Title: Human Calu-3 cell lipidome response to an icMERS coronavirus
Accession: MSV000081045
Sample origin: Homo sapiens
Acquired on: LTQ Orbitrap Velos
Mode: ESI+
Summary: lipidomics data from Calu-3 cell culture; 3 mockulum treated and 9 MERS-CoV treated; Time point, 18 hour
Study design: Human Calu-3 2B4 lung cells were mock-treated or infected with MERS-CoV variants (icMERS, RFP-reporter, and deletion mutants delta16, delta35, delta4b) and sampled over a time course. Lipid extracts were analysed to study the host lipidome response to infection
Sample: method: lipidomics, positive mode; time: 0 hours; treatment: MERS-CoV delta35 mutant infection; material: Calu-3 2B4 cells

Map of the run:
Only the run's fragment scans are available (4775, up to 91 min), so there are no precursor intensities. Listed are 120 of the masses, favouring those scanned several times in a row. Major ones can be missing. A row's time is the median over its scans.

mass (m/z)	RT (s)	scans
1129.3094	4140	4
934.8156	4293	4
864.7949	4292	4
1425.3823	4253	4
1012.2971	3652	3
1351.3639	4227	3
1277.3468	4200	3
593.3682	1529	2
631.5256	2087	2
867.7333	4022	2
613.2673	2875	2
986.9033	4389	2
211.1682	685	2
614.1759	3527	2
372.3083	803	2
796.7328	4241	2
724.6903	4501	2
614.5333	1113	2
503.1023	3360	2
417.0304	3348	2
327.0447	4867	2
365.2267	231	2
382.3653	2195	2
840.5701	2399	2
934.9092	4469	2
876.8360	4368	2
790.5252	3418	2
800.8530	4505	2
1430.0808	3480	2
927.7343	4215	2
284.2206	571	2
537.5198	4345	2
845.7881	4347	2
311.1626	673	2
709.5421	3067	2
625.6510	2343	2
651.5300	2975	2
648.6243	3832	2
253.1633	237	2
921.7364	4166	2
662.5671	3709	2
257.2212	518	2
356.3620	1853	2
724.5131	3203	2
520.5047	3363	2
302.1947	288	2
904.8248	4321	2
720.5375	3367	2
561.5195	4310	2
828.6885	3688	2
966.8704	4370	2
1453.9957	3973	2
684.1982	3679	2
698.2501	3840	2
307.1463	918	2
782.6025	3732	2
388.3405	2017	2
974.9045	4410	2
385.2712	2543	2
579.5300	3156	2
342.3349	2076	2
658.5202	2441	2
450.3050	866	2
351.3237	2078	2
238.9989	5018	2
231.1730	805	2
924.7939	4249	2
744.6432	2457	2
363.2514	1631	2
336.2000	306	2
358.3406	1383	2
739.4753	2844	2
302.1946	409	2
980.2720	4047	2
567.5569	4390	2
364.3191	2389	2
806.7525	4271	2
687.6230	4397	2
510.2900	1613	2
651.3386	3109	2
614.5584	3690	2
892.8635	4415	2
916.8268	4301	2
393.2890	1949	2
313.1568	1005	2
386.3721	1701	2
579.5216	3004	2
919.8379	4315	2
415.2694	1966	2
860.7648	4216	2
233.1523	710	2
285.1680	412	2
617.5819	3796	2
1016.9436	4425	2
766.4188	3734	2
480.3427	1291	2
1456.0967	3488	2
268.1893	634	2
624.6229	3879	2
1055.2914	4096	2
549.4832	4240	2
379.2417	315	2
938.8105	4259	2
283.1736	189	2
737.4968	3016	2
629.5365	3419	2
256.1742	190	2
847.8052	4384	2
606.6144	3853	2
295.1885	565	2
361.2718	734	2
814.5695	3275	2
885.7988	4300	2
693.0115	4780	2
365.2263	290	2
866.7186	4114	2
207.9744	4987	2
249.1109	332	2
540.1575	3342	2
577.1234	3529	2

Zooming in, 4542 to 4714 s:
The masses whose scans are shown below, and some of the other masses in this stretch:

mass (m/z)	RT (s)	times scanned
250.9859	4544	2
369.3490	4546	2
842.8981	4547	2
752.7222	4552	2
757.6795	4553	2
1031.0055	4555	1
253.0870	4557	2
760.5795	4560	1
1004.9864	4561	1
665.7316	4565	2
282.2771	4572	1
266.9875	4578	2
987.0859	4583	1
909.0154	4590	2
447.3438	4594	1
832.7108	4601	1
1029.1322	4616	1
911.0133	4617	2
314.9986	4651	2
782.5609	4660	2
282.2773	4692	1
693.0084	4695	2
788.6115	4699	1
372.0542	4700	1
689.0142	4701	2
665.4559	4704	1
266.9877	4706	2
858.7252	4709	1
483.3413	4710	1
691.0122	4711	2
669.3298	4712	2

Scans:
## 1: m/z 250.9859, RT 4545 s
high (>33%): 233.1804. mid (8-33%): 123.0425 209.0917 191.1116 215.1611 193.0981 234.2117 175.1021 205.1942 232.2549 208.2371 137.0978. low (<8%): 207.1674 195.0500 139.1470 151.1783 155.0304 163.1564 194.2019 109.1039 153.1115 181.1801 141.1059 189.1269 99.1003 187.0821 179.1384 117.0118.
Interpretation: Likely inorganic or metal-containing ion. This scan alone may not settle the call.

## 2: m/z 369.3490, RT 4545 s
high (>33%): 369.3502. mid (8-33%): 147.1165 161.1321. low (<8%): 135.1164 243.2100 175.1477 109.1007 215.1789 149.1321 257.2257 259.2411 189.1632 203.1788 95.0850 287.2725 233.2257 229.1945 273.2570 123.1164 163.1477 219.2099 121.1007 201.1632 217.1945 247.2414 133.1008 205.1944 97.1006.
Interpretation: Ion formula C27H45+; adduct and structure open.
Peak formulas, by exact mass: 95.0850 C7H11+; 97.1006 C7H13+; 109.1007 C8H13+; 121.1007 C9H13+; 123.1164 C9H15+; 133.1008 C10H13+; 135.1164 C10H15+; 147.1165 C11H15+; 149.1321 C11H17+; 161.1321 C12H17+; 163.1477 C12H19+; 175.1477 C13H19+; 189.1632 C14H21+; 201.1632 C15H21+; 203.1788 C15H23+; 205.1944 C15H25+; 215.1789 C16H23+; 217.1945 C16H25+; 219.2099 C16H27+; 229.1945 C17H25+; 233.2257 C17H29+; 243.2100 C18H27+; 247.2414 C18H31+; 257.2257 C19H29+; 259.2411 C19H31+; 273.2570 C20H33+; 287.2725 C21H35+; 369.3502 C27H45+ precursor

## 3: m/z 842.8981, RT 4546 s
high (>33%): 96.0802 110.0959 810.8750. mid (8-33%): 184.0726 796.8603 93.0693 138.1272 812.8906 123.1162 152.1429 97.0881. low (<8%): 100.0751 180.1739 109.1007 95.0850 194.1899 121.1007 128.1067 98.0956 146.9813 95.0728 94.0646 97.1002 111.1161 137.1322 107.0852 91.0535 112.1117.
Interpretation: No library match. No formula scored well. Mass differences fit CH2O to 812.8906, CH4O to 810.8750, C2H6O to 796.8603. Low-mass fragments fit 152.1429 C10H18N+, 138.1272 C9H16N+, 123.1162 C9H15+, 121.1007 C9H13+, 110.0959 C7H12N+, 109.1007 C8H13+, 96.0802 C6H10N+, 95.0850 C7H11+, 93.0693 C7H9+.

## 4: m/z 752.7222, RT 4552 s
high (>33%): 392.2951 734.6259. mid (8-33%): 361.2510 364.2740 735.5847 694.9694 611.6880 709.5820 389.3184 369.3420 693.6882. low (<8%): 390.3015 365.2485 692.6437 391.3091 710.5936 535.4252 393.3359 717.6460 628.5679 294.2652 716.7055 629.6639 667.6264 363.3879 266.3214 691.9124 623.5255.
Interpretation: Best ion formula, uncertain: C51H94NO2+.

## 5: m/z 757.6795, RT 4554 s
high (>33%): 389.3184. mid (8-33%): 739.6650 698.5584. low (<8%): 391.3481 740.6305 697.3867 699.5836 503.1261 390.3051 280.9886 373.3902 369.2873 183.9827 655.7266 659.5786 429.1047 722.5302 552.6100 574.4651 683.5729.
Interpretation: Tentatively the lipid CE 24:1 (C51H90O2, [M+Na]+). This scan alone may not settle the call.

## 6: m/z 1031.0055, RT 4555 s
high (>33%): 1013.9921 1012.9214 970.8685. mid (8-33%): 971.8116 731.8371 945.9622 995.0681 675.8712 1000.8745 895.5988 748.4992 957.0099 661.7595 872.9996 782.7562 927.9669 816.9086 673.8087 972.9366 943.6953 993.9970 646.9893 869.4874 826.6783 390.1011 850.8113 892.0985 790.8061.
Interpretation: Best ion formula, uncertain: C67H132NO5+. This scan alone may not settle the call.

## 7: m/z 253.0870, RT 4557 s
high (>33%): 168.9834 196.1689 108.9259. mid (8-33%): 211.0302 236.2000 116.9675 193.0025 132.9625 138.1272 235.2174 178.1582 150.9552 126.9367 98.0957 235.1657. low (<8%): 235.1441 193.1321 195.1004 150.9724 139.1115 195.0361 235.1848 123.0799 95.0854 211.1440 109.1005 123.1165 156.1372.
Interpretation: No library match. No formula scored well.

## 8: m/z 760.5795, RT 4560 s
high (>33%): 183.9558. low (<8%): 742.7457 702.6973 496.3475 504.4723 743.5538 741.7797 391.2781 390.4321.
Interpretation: Best ion formula, uncertain: C42H83NO8P+. This scan alone may not settle the call.

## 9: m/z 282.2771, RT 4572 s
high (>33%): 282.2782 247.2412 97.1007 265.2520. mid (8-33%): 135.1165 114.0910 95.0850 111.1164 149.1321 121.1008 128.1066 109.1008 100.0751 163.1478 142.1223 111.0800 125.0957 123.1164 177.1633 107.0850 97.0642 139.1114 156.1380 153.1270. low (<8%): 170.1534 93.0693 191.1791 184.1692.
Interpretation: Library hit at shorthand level: FA 18:1 amide | C18H35NO | [M+H]+. Double-bond position and branching are not determined.
Peak formulas, by exact mass: 93.0693 C7H9+; 95.0850 C7H11+; 97.0642 C6H9O+; 97.1007 C7H13+; 100.0751 C5H10NO+; 107.0850 C8H11+; 109.1008 C8H13+; 111.0800 C7H11O+; 111.1164 C8H15+; 114.0910 C6H12NO+; 121.1008 C9H13+; 123.1164 C9H15+; 125.0957 C8H13O+; 128.1066 C7H14NO+; 135.1165 C10H15+; 139.1114 C9H15O+; 142.1223 C8H16NO+; 149.1321 C11H17+; 153.1270 C10H17O+; 156.1380 C9H18NO+; 170.1534 C10H20NO+; 184.1692 C11H22NO+; 247.2412 C18H31+; 265.2520 C18H33O+; 282.2782 C18H36NO+ precursor

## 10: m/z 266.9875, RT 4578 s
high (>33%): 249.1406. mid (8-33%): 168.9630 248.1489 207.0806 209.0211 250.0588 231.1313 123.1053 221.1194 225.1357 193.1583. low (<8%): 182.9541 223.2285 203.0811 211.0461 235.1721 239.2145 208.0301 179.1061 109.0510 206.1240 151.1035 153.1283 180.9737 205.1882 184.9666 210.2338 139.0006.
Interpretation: Likely inorganic or metal-containing ion. This scan alone may not settle the call.

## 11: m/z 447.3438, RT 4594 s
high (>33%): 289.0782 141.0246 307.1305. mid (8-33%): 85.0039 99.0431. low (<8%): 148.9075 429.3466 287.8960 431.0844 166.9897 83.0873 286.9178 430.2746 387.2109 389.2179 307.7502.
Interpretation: Best ion formula, uncertain: C28H47O4+. This scan alone may not settle the call. Much of the strong signal is not assigned to this ion.

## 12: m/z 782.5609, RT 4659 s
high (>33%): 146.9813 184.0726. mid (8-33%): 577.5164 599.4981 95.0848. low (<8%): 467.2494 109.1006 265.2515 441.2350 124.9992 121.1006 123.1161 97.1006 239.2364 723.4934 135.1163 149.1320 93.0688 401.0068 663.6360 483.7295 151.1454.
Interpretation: Lipid PC 34:1 (C42H82NO8P, [M+Na]+); chains and positions are not fixed.
Peak formulas, by exact mass: 95.0848 C7H11+; 109.1006 C8H13+; 146.9813 C2H5NaO4P+; 599.4981 C37H68NaO4+

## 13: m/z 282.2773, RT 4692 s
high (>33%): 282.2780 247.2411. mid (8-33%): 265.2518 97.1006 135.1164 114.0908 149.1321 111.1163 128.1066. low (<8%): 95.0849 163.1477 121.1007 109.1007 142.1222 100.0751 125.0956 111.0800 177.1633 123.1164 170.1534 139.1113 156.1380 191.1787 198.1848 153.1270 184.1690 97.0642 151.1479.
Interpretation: C18H35NO, seen as [M+H]+: FA 18:1 amide. The chain is known only by its carbons and double bonds.
Peak formulas, by exact mass: 95.0849 C7H11+; 97.0642 C6H9O+; 97.1006 C7H13+; 100.0751 C5H10NO+; 109.1007 C8H13+; 111.0800 C7H11O+; 111.1163 C8H15+; 114.0908 C6H12NO+; 121.1007 C9H13+; 123.1164 C9H15+; 125.0956 C8H13O+; 128.1066 C7H14NO+; 135.1164 C10H15+; 139.1113 C9H15O+; 142.1222 C8H16NO+; 149.1321 C11H17+; 151.1479 C11H19+; 153.1270 C10H17O+; 156.1380 C9H18NO+; 170.1534 C10H20NO+; 184.1690 C11H22NO+; 198.1848 C12H24NO+; 247.2411 C18H31+; 265.2518 C18H33O+; 282.2780 C18H36NO+ precursor

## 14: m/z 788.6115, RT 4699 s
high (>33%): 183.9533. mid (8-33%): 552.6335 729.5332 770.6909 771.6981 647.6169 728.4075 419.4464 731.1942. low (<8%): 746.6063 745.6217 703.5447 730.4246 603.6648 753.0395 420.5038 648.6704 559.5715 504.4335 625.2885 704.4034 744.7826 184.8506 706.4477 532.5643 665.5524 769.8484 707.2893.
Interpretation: Best ion formula, uncertain: C44H87NO8P+.

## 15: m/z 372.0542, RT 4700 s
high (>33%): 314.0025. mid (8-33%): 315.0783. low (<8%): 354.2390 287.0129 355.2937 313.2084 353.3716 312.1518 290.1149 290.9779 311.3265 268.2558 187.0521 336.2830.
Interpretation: Likely inorganic or metal-containing ion. This scan alone may not settle the call.

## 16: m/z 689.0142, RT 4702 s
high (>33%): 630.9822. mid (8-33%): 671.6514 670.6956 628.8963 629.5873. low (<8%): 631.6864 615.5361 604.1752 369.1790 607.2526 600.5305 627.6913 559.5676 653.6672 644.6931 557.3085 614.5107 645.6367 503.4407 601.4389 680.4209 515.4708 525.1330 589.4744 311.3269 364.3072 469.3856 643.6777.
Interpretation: Likely inorganic or metal-containing ion.

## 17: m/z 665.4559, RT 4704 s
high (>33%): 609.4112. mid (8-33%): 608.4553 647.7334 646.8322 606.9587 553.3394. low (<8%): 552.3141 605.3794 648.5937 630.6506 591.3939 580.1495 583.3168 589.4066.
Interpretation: Best ion formula, uncertain: C42H64O4P+. The selected precursor is its M+2 isotope peak.

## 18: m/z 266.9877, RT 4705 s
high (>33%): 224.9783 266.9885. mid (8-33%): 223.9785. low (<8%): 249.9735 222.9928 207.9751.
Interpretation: Likely inorganic or metal-containing ion.

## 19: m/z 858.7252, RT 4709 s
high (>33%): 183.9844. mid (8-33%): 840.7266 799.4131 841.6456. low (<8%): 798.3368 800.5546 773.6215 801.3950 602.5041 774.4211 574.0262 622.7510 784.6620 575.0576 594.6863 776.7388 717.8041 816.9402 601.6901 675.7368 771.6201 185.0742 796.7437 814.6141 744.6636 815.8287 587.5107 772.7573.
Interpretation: Best ion formula, uncertain: C50H101NO7P+. This ion alone may not settle the call. Much of the strong signal is not assigned to this ion.

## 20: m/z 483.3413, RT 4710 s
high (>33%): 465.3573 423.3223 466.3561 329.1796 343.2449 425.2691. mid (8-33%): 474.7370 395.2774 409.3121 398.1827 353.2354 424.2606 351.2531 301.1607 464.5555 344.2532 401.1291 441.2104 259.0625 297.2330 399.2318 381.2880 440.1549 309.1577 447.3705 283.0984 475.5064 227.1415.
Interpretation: Best ion formula, uncertain: C29H48NaO4+. This ion alone may not settle the call.

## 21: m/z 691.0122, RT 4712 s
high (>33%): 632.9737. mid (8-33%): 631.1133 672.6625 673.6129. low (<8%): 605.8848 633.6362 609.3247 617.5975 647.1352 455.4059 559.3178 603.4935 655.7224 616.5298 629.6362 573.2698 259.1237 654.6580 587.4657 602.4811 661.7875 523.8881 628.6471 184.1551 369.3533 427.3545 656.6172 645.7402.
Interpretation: Likely inorganic or metal-containing ion. This scan alone may not settle the call.

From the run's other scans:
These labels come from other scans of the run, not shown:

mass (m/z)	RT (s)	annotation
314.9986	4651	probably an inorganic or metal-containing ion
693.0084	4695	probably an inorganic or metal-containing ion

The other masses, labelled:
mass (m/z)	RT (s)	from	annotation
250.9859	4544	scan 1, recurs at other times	probably an inorganic or metal-containing ion (perhaps background, or a peak's tail)
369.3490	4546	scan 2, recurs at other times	C27H45+ (perhaps background, or a peak's tail)
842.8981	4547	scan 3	not assigned
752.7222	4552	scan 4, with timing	probably [M+NH4]+ of the molecule that gives 757.6795 (tentatively CE 24:1)
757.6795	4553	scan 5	tentatively CE 24:1, C51H90O2 [M+Na]+
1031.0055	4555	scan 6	tentatively C67H132NO5+
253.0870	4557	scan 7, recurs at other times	not assigned (perhaps background, or a peak's tail)
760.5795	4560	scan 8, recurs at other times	tentatively C42H83NO8P+ (perhaps background, or a peak's tail)
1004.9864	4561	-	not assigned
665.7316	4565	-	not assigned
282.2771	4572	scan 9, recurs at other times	putatively FA 18:1 amide, C18H35NO [M+H]+, usually a lab contaminant (perhaps background, or a peak's tail)
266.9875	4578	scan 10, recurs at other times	probably an inorganic or metal-containing ion (perhaps background, or a peak's tail)
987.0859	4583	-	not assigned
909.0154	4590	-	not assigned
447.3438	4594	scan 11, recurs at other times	tentatively C28H47O4+ (the spectrum may be mixed) (perhaps background, or a peak's tail)
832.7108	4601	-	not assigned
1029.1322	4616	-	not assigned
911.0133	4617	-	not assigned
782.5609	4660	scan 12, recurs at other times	PC 34:1, C42H82NO8P [M+Na]+ (perhaps background, or a peak's tail)
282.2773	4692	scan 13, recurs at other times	putatively FA 18:1 amide, C18H35NO [M+H]+, usually a lab contaminant (perhaps background, or a peak's tail)
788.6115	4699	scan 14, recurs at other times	tentatively C44H87NO8P+ (perhaps background, or a peak's tail)
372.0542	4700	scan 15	probably an inorganic or metal-containing ion
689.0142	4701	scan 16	probably an inorganic or metal-containing ion
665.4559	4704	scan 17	perhaps an isotope peak of C42H64O4P+
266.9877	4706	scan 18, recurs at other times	probably an inorganic or metal-containing ion (perhaps background, or a peak's tail)
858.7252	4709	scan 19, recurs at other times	tentatively C50H101NO7P+ (the spectrum may be mixed) (perhaps background, or a peak's tail)
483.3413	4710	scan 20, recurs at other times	tentatively C29H48NaO4+ (perhaps background, or a peak's tail)
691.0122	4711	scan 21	probably an inorganic or metal-containing ion
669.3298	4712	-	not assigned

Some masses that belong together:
- At 4553 s, 2 masses probably come from one molecule, tentatively CE 24:1 (C51H90O2): 757.6795 [M+Na]+ and 752.7222 [M+NH4]+.